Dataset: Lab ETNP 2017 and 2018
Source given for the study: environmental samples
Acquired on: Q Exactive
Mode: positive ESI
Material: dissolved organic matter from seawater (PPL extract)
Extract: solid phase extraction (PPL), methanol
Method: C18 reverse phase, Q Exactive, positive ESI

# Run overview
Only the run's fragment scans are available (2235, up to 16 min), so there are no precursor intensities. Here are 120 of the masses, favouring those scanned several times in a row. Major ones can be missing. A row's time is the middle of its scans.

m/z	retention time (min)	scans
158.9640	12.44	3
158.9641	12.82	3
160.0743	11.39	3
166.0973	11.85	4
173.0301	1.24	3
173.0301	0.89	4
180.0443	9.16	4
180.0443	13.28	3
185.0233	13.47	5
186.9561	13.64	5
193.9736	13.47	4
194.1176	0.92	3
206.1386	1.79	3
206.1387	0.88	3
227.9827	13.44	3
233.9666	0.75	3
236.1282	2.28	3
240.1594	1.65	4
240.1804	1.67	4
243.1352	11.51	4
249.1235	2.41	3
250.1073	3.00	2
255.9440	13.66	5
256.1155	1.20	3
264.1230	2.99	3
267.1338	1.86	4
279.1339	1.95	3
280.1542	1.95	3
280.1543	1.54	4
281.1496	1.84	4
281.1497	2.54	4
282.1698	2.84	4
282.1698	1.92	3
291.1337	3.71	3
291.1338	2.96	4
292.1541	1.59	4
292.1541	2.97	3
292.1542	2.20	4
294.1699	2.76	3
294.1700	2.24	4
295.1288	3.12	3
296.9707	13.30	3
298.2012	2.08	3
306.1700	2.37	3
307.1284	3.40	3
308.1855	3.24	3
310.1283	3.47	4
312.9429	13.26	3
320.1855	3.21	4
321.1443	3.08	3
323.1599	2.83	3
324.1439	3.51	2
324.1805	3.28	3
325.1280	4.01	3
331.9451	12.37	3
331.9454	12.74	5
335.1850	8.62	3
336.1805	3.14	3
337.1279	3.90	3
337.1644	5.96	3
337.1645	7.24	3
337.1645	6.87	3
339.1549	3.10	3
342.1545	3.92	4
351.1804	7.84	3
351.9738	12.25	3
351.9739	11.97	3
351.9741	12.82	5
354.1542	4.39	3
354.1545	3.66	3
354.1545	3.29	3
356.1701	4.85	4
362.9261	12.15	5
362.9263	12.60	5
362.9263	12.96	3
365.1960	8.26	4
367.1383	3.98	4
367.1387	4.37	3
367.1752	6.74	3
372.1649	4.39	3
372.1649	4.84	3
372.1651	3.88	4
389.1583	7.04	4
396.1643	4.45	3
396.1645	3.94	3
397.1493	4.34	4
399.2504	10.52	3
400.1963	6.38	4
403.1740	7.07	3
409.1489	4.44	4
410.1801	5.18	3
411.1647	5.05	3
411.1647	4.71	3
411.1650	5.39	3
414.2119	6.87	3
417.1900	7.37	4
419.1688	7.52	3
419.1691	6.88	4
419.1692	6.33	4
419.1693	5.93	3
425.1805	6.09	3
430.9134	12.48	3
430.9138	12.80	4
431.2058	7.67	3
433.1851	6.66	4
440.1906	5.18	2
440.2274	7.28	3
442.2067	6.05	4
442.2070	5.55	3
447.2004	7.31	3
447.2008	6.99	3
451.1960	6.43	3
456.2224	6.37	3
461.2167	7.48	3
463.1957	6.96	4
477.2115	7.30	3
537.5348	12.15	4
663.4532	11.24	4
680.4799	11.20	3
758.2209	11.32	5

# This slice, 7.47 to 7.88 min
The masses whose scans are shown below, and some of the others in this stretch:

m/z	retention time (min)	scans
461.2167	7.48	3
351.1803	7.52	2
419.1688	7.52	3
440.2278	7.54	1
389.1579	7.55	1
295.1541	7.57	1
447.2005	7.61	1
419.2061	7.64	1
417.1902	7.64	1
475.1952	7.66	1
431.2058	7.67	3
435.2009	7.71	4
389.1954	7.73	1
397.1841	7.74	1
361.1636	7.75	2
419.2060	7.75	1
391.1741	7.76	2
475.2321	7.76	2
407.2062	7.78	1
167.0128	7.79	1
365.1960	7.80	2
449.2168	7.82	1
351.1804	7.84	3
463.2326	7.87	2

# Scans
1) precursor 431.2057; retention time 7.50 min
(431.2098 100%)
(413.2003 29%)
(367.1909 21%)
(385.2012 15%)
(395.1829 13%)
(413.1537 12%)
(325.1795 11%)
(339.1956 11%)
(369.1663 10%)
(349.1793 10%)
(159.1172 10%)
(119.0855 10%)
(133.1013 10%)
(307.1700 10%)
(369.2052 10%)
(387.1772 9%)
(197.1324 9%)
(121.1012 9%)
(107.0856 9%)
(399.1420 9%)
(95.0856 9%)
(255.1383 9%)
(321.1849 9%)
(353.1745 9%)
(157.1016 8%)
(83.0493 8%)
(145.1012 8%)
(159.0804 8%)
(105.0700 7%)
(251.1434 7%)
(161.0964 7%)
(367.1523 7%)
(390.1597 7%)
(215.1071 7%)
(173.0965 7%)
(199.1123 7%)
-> Precursor loses CH2O2 to 385.2012, CH2O2 + H2O to 367.1909, C6H12O6 to 251.1434. By mass alone: 159.1172 C12H15+, 157.1016 C12H13+, 145.1012 C11H13+, 133.1013 C10H13+, 121.1012 C9H13+, 119.0855 C9H11+, 107.0856 C8H11+, 105.0700 C8H9+, 95.0856 C7H11+, 83.0493 C5H7O+. No formula scored well. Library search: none.

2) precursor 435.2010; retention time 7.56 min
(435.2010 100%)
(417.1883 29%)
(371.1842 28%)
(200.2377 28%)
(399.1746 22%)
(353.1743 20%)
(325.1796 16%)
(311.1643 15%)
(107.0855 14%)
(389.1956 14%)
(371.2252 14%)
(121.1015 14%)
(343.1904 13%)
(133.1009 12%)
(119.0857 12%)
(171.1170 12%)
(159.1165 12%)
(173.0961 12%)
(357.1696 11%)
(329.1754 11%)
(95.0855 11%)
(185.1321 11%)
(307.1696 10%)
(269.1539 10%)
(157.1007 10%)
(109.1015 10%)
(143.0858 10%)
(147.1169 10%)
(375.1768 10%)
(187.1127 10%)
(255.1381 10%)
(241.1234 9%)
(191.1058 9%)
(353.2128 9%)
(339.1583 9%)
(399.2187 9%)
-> Composition C23H31O8+; not identified further.
Fragment ions:
  95.0855: C7H11+
  107.0855: C8H11+
  109.1015: C8H13+
  119.0857: C9H11+
  121.1015: C9H13+
  133.1009: C10H13+
  143.0858: C11H11+
  147.1169: C11H15+
  157.1007: C12H13+
  159.1165: C12H15+
  171.1170: C13H15+
  173.0961: C12H13O+
  185.1321: C14H17+
  187.1127: C13H15O+
  191.1058: C12H15O2+
  255.1381: C17H19O2+
  269.1539: C18H21O2+
  307.1696: C21H23O2+
  311.1643: C20H23O3+
  325.1796: C21H25O3+
  329.1754: C20H25O4+
  339.1583: C21H23O4+
  343.1904: C21H27O4+
  353.1743: C22H25O4+
  357.1696: C21H25O5+
  371.1842: C22H27O5+
  389.1956: C22H29O6+
  435.2010: C23H31O8+ precursor

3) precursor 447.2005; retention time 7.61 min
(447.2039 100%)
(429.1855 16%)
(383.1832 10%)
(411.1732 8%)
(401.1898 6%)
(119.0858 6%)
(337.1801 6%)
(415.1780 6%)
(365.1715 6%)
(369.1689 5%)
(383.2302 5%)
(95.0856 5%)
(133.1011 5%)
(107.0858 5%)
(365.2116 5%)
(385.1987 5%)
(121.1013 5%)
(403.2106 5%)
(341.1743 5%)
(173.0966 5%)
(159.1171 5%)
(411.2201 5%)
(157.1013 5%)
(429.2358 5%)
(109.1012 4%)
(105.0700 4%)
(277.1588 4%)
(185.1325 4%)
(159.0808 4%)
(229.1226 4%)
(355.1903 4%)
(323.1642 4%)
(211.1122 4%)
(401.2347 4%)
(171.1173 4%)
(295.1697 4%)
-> Composition C24H31O8+; not identified further.
Fragment ions:
  95.0856: C7H11+
  105.0700: C8H9+
  107.0858: C8H11+
  109.1012: C8H13+
  119.0858: C9H11+
  121.1013: C9H13+
  133.1011: C10H13+
  157.1013: C12H13+
  159.0808: C11H11O+
  159.1171: C12H15+
  171.1173: C13H15+
  173.0966: C12H13O+
  185.1325: C14H17+
  211.1122: C15H15O+
  229.1226: C15H17O2+
  277.1588: C20H21O+
  295.1697: C20H23O2+
  323.1642: C21H23O3+
  337.1801: C22H25O3+
  341.1743: C21H25O4+
  355.1903: C22H27O4+
  369.1689: C22H25O5+
  403.2106: C23H31O6+
  447.2039: C24H31O8+ precursor

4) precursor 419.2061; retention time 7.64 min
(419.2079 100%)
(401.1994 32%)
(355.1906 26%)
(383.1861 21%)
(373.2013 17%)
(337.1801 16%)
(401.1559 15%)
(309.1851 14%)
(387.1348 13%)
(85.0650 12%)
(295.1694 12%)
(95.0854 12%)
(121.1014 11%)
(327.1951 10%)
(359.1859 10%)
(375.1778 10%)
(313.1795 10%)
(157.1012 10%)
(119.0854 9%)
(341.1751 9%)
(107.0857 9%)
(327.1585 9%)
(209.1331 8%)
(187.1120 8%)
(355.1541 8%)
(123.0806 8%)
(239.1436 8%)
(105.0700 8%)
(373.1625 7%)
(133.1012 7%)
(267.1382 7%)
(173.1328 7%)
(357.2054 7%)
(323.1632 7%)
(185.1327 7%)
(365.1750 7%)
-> C23H31O7+; most likely C23H30O7 as [M+H]+. No structure assigned.
Fragment ions:
  85.0650: C5H9O+
  95.0854: C7H11+
  105.0700: C8H9+
  107.0857: C8H11+
  119.0854: C9H11+
  121.1014: C9H13+
  123.0806: C8H11O+
  133.1012: C10H13+
  157.1012: C12H13+
  173.1328: C13H17+
  185.1327: C14H17+
  187.1120: C13H15O+
  209.1331: C16H17+
  239.1436: C17H19O+
  267.1382: C18H19O2+
  295.1694: C20H23O2+
  309.1851: C21H25O2+
  313.1795: C20H25O3+
  327.1585: C20H23O4+
  327.1951: C21H27O3+
  337.1801: C22H25O3+
  341.1751: C21H25O4+
  355.1541: C21H23O5+
  355.1906: C22H27O4+
  357.2054: C22H29O4+
  359.1859: C21H27O5+
  365.1750: C23H25O4+
  373.2013: C22H29O5+
  383.1861: C23H27O5+
  419.2079: C23H31O7+ precursor

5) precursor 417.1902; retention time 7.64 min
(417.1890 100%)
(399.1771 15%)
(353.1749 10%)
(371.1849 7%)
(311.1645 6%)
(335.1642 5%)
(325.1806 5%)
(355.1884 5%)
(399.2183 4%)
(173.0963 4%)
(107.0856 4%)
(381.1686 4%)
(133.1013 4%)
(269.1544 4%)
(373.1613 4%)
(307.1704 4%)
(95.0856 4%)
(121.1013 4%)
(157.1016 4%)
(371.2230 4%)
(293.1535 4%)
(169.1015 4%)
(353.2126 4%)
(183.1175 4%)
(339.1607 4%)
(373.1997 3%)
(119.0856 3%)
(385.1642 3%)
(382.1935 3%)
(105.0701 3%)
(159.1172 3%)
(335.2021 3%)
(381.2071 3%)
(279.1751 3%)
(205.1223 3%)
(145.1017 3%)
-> Best ion formula, uncertain: C23H29O7+. This scan alone may not settle the call.
Fragment ions:
  95.0856: C7H11+
  105.0701: C8H9+
  107.0856: C8H11+
  119.0856: C9H11+
  121.1013: C9H13+
  133.1013: C10H13+
  145.1017: C11H13+
  157.1016: C12H13+
  159.1172: C12H15+
  169.1015: C13H13+
  173.0963: C12H13O+
  183.1175: C14H15+
  205.1223: C13H17O2+
  269.1544: C18H21O2+
  279.1751: C20H23O+
  293.1535: C20H21O2+
  311.1645: C20H23O3+
  325.1806: C21H25O3+
  335.1642: C22H23O3+
  353.1749: C22H25O4+
  371.1849: C22H27O5+
  381.1686: C23H25O5+
  385.1642: C22H25O6+
  417.1890: C23H29O7+ precursor

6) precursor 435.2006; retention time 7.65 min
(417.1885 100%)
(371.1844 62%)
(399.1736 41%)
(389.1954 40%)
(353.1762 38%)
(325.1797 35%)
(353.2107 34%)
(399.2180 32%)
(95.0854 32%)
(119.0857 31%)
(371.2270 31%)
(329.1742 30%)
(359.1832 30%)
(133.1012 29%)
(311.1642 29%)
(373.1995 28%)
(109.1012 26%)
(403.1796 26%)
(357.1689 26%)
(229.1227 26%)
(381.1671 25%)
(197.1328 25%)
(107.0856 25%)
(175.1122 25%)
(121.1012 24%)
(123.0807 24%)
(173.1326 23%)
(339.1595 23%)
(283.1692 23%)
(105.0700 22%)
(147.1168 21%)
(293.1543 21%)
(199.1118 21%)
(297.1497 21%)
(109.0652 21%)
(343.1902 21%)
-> Precursor loses CH2O2 to 389.1954, CH2O2 + H2O to 371.1844. By mass alone: 173.1326 C13H17+, 147.1168 C11H15+, 133.1012 C10H13+, 123.0807 C8H11O+, 121.1012 C9H13+, 119.0857 C9H11+, 109.1012 C8H13+, 109.0652 C7H9O+, 107.0856 C8H11+, 105.0700 C8H9+, 95.0854 C7H11+. No formula scored well. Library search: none.

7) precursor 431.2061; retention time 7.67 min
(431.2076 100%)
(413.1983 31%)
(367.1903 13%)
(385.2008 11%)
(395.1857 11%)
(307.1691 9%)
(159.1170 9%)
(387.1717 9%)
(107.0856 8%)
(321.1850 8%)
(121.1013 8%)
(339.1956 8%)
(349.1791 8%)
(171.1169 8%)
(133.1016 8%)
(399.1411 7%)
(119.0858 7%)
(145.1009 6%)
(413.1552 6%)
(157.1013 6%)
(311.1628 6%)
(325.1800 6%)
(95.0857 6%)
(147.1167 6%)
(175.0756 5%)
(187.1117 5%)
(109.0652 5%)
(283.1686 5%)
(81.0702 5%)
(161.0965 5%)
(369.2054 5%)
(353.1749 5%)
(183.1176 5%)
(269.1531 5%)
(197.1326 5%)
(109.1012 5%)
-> C24H31O7+; most likely C24H30O7 as [M+H]+. No structure assigned. This scan alone may not settle the call.
Fragment ions:
  81.0702: C6H9+
  95.0857: C7H11+
  107.0856: C8H11+
  109.0652: C7H9O+
  109.1012: C8H13+
  119.0858: C9H11+
  121.1013: C9H13+
  133.1016: C10H13+
  145.1009: C11H13+
  147.1167: C11H15+
  157.1013: C12H13+
  159.1170: C12H15+
  161.0965: C11H13O+
  171.1169: C13H15+
  175.0756: C11H11O2+
  183.1176: C14H15+
  187.1117: C13H15O+
  197.1326: C15H17+
  269.1531: C18H21O2+
  283.1686: C19H23O2+
  307.1691: C21H23O2+
  321.1850: C22H25O2+
  325.1800: C21H25O3+
  339.1956: C22H27O3+
  349.1791: C23H25O3+
  353.1749: C22H25O4+
  367.1903: C23H27O4+
  369.2054: C23H29O4+
  385.2008: C23H29O5+
  395.1857: C24H27O5+
  431.2076: C24H31O7+ precursor
Candidates for C24H30O7 [M+H]+, with the chance of each:
  Terretonin C, C=C1CC2(O)C3(C)CCC(=O)C(C)(C)C3=C(O)C(=O)C2(C)C2C(=O)OC(C)C(=O)C12C (0.08)
  CC1OC2OC(=O)C3(C)CC4=C(CO)C5=C(CCC4(C)C(C1=O)C23)C(C)(C)OC(=O)C5 (0.05)
  CC1OC2OC(=O)C3(C)CC4C(C)C5=C(CC(=O)C4(C)C(C1=O)C23)C(C)(C)OC(=O)C5 (in silico) (0.04)
  other (0.83)

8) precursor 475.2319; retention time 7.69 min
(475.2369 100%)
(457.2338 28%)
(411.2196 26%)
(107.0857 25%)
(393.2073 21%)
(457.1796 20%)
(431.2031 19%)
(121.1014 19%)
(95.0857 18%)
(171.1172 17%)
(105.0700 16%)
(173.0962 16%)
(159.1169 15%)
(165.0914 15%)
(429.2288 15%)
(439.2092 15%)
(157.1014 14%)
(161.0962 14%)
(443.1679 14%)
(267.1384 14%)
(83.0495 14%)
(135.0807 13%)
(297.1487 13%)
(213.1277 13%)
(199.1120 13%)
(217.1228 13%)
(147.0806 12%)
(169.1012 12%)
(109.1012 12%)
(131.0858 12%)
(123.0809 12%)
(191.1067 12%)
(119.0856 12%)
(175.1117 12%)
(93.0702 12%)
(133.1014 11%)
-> Best ion formula, uncertain: C26H35O8+.
Fragment ions:
  83.0495: C5H7O+
  93.0702: C7H9+
  95.0857: C7H11+
  105.0700: C8H9+
  107.0857: C8H11+
  109.1012: C8H13+
  119.0856: C9H11+
  121.1014: C9H13+
  123.0809: C8H11O+
  131.0858: C10H11+
  133.1014: C10H13+
  135.0807: C9H11O+
  147.0806: C10H11O+
  157.1014: C12H13+
  159.1169: C12H15+
  161.0962: C11H13O+
  165.0914: C10H13O2+
  169.1012: C13H13+
  171.1172: C13H15+
  173.0962: C12H13O+
  175.1117: C12H15O+
  191.1067: C12H15O2+
  199.1120: C14H15O+
  213.1277: C15H17O+
  217.1228: C14H17O2+
  267.1384: C18H19O2+
  297.1487: C19H21O3+
  475.2369: C26H35O8+ precursor

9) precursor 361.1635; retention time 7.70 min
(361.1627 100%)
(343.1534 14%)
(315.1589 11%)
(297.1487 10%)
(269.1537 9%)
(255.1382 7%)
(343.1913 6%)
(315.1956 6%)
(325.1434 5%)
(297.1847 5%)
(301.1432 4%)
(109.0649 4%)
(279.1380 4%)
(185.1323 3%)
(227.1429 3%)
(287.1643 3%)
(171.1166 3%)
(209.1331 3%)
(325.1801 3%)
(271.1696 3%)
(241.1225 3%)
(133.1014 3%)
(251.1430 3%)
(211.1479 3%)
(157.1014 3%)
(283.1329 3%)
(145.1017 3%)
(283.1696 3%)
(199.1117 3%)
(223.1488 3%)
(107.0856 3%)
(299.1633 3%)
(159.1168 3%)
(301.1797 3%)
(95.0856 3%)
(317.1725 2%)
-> C20H25O6+; most likely C20H24O6 as [M+H]+. No structure assigned.
Fragment ions:
  95.0856: C7H11+
  107.0856: C8H11+
  109.0649: C7H9O+
  133.1014: C10H13+
  145.1017: C11H13+
  157.1014: C12H13+
  159.1168: C12H15+
  171.1166: C13H15+
  185.1323: C14H17+
  199.1117: C14H15O+
  209.1331: C16H17+
  211.1479: C16H19+
  223.1488: C17H19+
  227.1429: C16H19O+
  241.1225: C16H17O2+
  251.1430: C18H19O+
  255.1382: C17H19O2+
  269.1537: C18H21O2+
  271.1696: C18H23O2+
  279.1380: C19H19O2+
  283.1329: C18H19O3+
  283.1696: C19H23O2+
  287.1643: C18H23O3+
  297.1487: C19H21O3+
  299.1633: C19H23O3+
  301.1432: C18H21O4+
  315.1589: C19H23O4+
  325.1434: C20H21O4+
  343.1534: C20H23O5+
  361.1627: C20H25O6+ precursor

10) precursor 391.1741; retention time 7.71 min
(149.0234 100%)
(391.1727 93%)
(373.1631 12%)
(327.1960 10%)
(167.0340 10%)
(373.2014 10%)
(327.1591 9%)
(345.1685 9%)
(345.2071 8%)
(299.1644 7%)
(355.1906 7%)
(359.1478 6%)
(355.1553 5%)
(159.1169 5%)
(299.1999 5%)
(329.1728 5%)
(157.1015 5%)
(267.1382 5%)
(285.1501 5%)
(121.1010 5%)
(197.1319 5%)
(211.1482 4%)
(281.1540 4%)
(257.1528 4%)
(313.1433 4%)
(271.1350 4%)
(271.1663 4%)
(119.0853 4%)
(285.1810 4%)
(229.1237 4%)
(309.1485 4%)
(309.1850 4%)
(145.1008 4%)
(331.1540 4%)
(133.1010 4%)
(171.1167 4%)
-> Precursor loses H2O to 373.1631. Ranked ion formulas (unconfirmed): C21H27O7+ 0.72. If right, neutral C21H26O7, [M+H]+. If C21H27O7+: fragment formulas: 327.1591 C20H23O4+, 313.1433 C19H21O4+, 299.1644 C19H23O3+, 281.1540 C19H21O2+, 267.1382 C18H19O2+, 257.1528 C17H21O2+, 211.1482 C16H19+, 197.1319 C15H17+, 167.0340 C8H7O4+, 159.1169 C12H15+, 157.1015 C12H13+, 149.0234 C8H5O3+, 121.1010 C9H13+, 119.0853 C9H11+. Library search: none.

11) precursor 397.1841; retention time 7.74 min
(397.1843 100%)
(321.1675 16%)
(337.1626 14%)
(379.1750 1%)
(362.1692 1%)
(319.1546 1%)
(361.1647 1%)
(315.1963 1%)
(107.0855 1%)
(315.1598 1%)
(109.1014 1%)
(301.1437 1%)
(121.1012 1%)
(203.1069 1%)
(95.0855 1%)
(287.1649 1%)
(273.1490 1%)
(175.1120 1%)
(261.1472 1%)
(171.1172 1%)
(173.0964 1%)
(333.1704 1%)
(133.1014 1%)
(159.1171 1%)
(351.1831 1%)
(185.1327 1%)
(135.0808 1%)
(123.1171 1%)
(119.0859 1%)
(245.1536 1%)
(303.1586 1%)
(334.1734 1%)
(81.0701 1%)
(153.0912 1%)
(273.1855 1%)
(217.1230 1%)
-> Best ion formula, uncertain: C20H29O8+. This ion alone may not settle the call.

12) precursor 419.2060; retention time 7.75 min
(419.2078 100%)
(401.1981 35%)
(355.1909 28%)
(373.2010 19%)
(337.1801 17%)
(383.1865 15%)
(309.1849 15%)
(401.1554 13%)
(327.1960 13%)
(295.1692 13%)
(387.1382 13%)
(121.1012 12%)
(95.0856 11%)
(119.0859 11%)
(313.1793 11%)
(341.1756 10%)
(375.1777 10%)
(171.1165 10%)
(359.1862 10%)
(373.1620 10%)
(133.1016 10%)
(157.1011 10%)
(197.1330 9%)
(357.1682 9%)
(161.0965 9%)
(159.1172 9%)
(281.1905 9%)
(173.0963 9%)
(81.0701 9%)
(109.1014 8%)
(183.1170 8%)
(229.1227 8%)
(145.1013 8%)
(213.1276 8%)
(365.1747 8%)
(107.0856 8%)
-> C23H31O7+; most likely C23H30O7 as [M+H]+. No structure assigned.
Fragment ions:
  81.0701: C6H9+
  95.0856: C7H11+
  107.0856: C8H11+
  109.1014: C8H13+
  119.0859: C9H11+
  121.1012: C9H13+
  133.1016: C10H13+
  145.1013: C11H13+
  157.1011: C12H13+
  159.1172: C12H15+
  161.0965: C11H13O+
  171.1165: C13H15+
  173.0963: C12H13O+
  183.1170: C14H15+
  197.1330: C15H17+
  213.1276: C15H17O+
  229.1227: C15H17O2+
  281.1905: C20H25O+
  295.1692: C20H23O2+
  309.1849: C21H25O2+
  313.1793: C20H25O3+
  327.1960: C21H27O3+
  337.1801: C22H25O3+
  341.1756: C21H25O4+
  355.1909: C22H27O4+
  359.1862: C21H27O5+
  365.1747: C23H25O4+
  373.2010: C22H29O5+
  383.1865: C23H27O5+
  419.2078: C23H31O7+ precursor

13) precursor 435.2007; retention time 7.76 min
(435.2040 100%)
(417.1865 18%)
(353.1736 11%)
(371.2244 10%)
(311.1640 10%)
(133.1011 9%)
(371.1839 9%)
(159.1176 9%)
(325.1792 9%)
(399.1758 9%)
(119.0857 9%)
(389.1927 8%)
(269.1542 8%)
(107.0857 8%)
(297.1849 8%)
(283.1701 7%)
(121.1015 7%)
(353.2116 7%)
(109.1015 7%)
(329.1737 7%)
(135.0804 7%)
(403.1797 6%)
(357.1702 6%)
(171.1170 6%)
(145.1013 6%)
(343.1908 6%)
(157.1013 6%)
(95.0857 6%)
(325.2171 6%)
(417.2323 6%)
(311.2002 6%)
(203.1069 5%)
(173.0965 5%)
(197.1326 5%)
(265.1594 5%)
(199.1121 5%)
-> Best ion formula, uncertain: C23H31O8+.
Fragment ions:
  95.0857: C7H11+
  107.0857: C8H11+
  109.1015: C8H13+
  119.0857: C9H11+
  121.1015: C9H13+
  133.1011: C10H13+
  135.0804: C9H11O+
  145.1013: C11H13+
  157.1013: C12H13+
  159.1176: C12H15+
  171.1170: C13H15+
  173.0965: C12H13O+
  197.1326: C15H17+
  199.1121: C14H15O+
  203.1069: C13H15O2+
  265.1594: C19H21O+
  269.1542: C18H21O2+
  283.1701: C19H23O2+
  297.1849: C20H25O2+
  311.1640: C20H23O3+
  311.2002: C21H27O2+
  325.1792: C21H25O3+
  343.1908: C21H27O4+
  357.1702: C21H25O5+
  435.2040: C23H31O8+ precursor

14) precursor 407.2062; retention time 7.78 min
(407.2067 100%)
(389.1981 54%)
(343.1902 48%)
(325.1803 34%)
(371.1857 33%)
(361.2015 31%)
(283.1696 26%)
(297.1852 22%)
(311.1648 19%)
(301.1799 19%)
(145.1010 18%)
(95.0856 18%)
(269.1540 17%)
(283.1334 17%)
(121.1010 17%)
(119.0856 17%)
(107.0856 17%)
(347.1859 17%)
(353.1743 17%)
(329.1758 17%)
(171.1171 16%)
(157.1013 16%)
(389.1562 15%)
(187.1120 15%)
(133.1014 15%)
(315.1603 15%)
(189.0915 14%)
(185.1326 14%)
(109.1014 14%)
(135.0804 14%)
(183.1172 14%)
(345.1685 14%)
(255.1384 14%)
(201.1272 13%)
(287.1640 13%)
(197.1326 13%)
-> C22H31O7+; most likely C22H30O7 as [M+H]+. No structure assigned.
Fragment ions:
  95.0856: C7H11+
  107.0856: C8H11+
  109.1014: C8H13+
  119.0856: C9H11+
  121.1010: C9H13+
  133.1014: C10H13+
  135.0804: C9H11O+
  145.1010: C11H13+
  157.1013: C12H13+
  171.1171: C13H15+
  183.1172: C14H15+
  185.1326: C14H17+
  187.1120: C13H15O+
  189.0915: C12H13O2+
  197.1326: C15H17+
  201.1272: C14H17O+
  255.1384: C17H19O2+
  269.1540: C18H21O2+
  283.1696: C19H23O2+
  287.1640: C18H23O3+
  297.1852: C20H25O2+
  301.1799: C19H25O3+
  311.1648: C20H23O3+
  325.1803: C21H25O3+
  329.1758: C20H25O4+
  343.1902: C21H27O4+
  347.1859: C20H27O5+
  353.1743: C22H25O4+
  361.2015: C21H29O5+
  371.1857: C22H27O5+
  407.2067: C22H31O7+ precursor

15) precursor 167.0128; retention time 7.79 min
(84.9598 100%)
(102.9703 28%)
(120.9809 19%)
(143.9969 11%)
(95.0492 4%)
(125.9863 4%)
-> Likely inorganic or metal-containing ion.

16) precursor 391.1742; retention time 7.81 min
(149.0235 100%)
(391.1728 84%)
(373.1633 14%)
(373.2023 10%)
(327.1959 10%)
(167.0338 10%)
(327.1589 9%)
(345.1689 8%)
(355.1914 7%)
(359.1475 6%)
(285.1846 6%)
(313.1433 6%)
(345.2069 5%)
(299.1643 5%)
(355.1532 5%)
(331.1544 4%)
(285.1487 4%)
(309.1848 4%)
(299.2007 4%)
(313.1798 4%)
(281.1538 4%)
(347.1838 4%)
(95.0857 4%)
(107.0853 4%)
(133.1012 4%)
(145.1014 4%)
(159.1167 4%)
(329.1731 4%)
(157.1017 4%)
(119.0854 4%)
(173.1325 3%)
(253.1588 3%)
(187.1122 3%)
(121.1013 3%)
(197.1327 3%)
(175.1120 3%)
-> Precursor loses H2O to 373.1633. Ranked ion formulas (unconfirmed): C21H27O7+ 0.73. If right, neutral C21H26O7, [M+H]+. If C21H27O7+: assigned ions: 355.1532 C21H23O5+, 345.1689 C20H25O5+, 331.1544 C19H23O5+, 327.1589 C20H23O4+, 313.1798 C20H25O3+, 313.1433 C19H21O4+, 299.1643 C19H23O3+, 285.1846 C19H25O2+, 285.1487 C18H21O3+, 281.1538 C19H21O2+, 167.0338 C8H7O4+, 149.0235 C8H5O3+, 107.0853 C8H11+, 95.0857 C7H11+. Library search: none.

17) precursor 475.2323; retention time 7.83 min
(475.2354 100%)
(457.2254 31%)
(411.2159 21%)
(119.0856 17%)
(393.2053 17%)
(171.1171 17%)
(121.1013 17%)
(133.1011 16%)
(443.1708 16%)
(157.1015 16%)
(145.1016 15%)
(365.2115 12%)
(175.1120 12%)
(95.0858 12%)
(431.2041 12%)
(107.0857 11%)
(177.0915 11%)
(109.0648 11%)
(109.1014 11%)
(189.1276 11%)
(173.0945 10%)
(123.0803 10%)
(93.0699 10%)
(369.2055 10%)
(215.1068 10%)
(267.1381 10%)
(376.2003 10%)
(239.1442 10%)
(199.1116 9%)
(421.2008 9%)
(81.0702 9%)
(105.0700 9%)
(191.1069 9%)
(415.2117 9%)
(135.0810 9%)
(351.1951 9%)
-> Composition C26H35O8+; not identified further.
Fragment ions:
  81.0702: C6H9+
  93.0699: C7H9+
  95.0858: C7H11+
  105.0700: C8H9+
  107.0857: C8H11+
  109.0648: C7H9O+
  109.1014: C8H13+
  119.0856: C9H11+
  121.1013: C9H13+
  123.0803: C8H11O+
  133.1011: C10H13+
  135.0810: C9H11O+
  145.1016: C11H13+
  157.1015: C12H13+
  171.1171: C13H15+
  175.1120: C12H15O+
  177.0915: C11H13O2+
  189.1276: C13H17O+
  191.1069: C12H15O2+
  199.1116: C14H15O+
  215.1068: C14H15O2+
  267.1381: C18H19O2+
  351.1951: C23H27O3+
  365.2115: C24H29O3+
  369.2055: C23H29O4+
  393.2053: C25H29O4+
  411.2159: C25H31O5+
  415.2117: C24H31O6+
  421.2008: C26H29O5+
  475.2354: C26H35O8+ precursor
Candidates for C26H34O8 [M+H]+, with the chance of each:
  Terretonin D, C=C1CC2C3(C)CCC(=O)C(C)(C)C3C(=O)C(O)C2(C)C2C(=O)OC(C)(C(=O)OC)C(=O)C12C (0.23)
  Terreustoxin E, C=C1CC2C3(C)CCC(=O)C(C)(C)C3C(=O)C(O)C2(C)C2(C(=O)OC)C(=O)C(C)OC(=O)C12C (0.16)
  Picrasin A, COC1=CC(C)C2CC3OC(=O)CC4C(C)(C(=O)C5COC(=O)C5)CC(O)C(C2(C)C1=O)C34C (0.11)
  other (0.50)

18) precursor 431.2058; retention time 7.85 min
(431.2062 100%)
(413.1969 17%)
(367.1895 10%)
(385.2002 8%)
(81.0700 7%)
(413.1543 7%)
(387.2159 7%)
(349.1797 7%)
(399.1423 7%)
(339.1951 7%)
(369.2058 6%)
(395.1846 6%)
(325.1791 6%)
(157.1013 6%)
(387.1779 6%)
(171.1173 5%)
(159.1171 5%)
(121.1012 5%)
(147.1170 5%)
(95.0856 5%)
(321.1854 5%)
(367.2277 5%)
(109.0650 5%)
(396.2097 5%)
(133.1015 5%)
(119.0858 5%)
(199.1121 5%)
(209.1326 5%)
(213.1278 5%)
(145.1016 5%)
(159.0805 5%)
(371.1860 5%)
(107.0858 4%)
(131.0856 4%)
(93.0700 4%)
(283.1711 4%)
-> Composition C24H31O7+; not identified further.
Fragment ions:
  81.0700: C6H9+
  93.0700: C7H9+
  95.0856: C7H11+
  107.0858: C8H11+
  109.0650: C7H9O+
  119.0858: C9H11+
  121.1012: C9H13+
  131.0856: C10H11+
  133.1015: C10H13+
  145.1016: C11H13+
  147.1170: C11H15+
  157.1013: C12H13+
  159.0805: C11H11O+
  159.1171: C12H15+
  171.1173: C13H15+
  199.1121: C14H15O+
  209.1326: C16H17+
  213.1278: C15H17O+
  321.1854: C22H25O2+
  325.1791: C21H25O3+
  339.1951: C22H27O3+
  349.1797: C23H25O3+
  367.1895: C23H27O4+
  369.2058: C23H29O4+
  371.1860: C22H27O5+
  385.2002: C23H29O5+
  387.2159: C23H31O5+
  395.1846: C24H27O5+
  413.1969: C24H29O6+
  431.2062: C24H31O7+ precursor

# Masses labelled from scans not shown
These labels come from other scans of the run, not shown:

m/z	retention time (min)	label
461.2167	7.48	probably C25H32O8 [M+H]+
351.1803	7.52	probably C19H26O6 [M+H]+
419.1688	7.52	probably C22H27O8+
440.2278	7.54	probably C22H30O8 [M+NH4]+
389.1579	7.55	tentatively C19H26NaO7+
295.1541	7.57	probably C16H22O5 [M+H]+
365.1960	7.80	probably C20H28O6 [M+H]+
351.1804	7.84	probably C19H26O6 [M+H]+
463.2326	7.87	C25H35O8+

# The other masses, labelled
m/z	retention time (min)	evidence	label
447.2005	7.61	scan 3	C24H31O8+
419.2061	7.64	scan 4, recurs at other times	probably C23H30O7 [M+H]+ (perhaps background, or a peak's tail)
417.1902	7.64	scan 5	tentatively C23H29O7+
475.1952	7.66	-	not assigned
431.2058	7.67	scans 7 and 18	probably C24H30O7 [M+H]+
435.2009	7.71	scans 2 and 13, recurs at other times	C23H31O8+ (perhaps background, or a peak's tail)
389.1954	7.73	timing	probably [M+H-H2O]+ of the molecule that gives 407.2062 (C22H30O7)
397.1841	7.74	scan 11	tentatively C20H29O8+
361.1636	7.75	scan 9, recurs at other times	probably C20H24O6 [M+H]+ (perhaps background, or a peak's tail)
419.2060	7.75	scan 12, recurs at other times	probably C23H30O7 [M+H]+ (perhaps background, or a peak's tail)
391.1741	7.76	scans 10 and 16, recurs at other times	not assigned (perhaps background, or a peak's tail)
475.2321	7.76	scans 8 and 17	tentatively C26H35O8+
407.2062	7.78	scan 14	probably C22H30O7 [M+H]+
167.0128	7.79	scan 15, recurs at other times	probably an inorganic or metal-containing ion (perhaps background, or a peak's tail)
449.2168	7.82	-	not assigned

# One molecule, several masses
- At 7.78 min, 2 masses probably come from one molecule, C22H30O7: 407.2062 [M+H]+ and 389.1954 [M+H-H2O]+.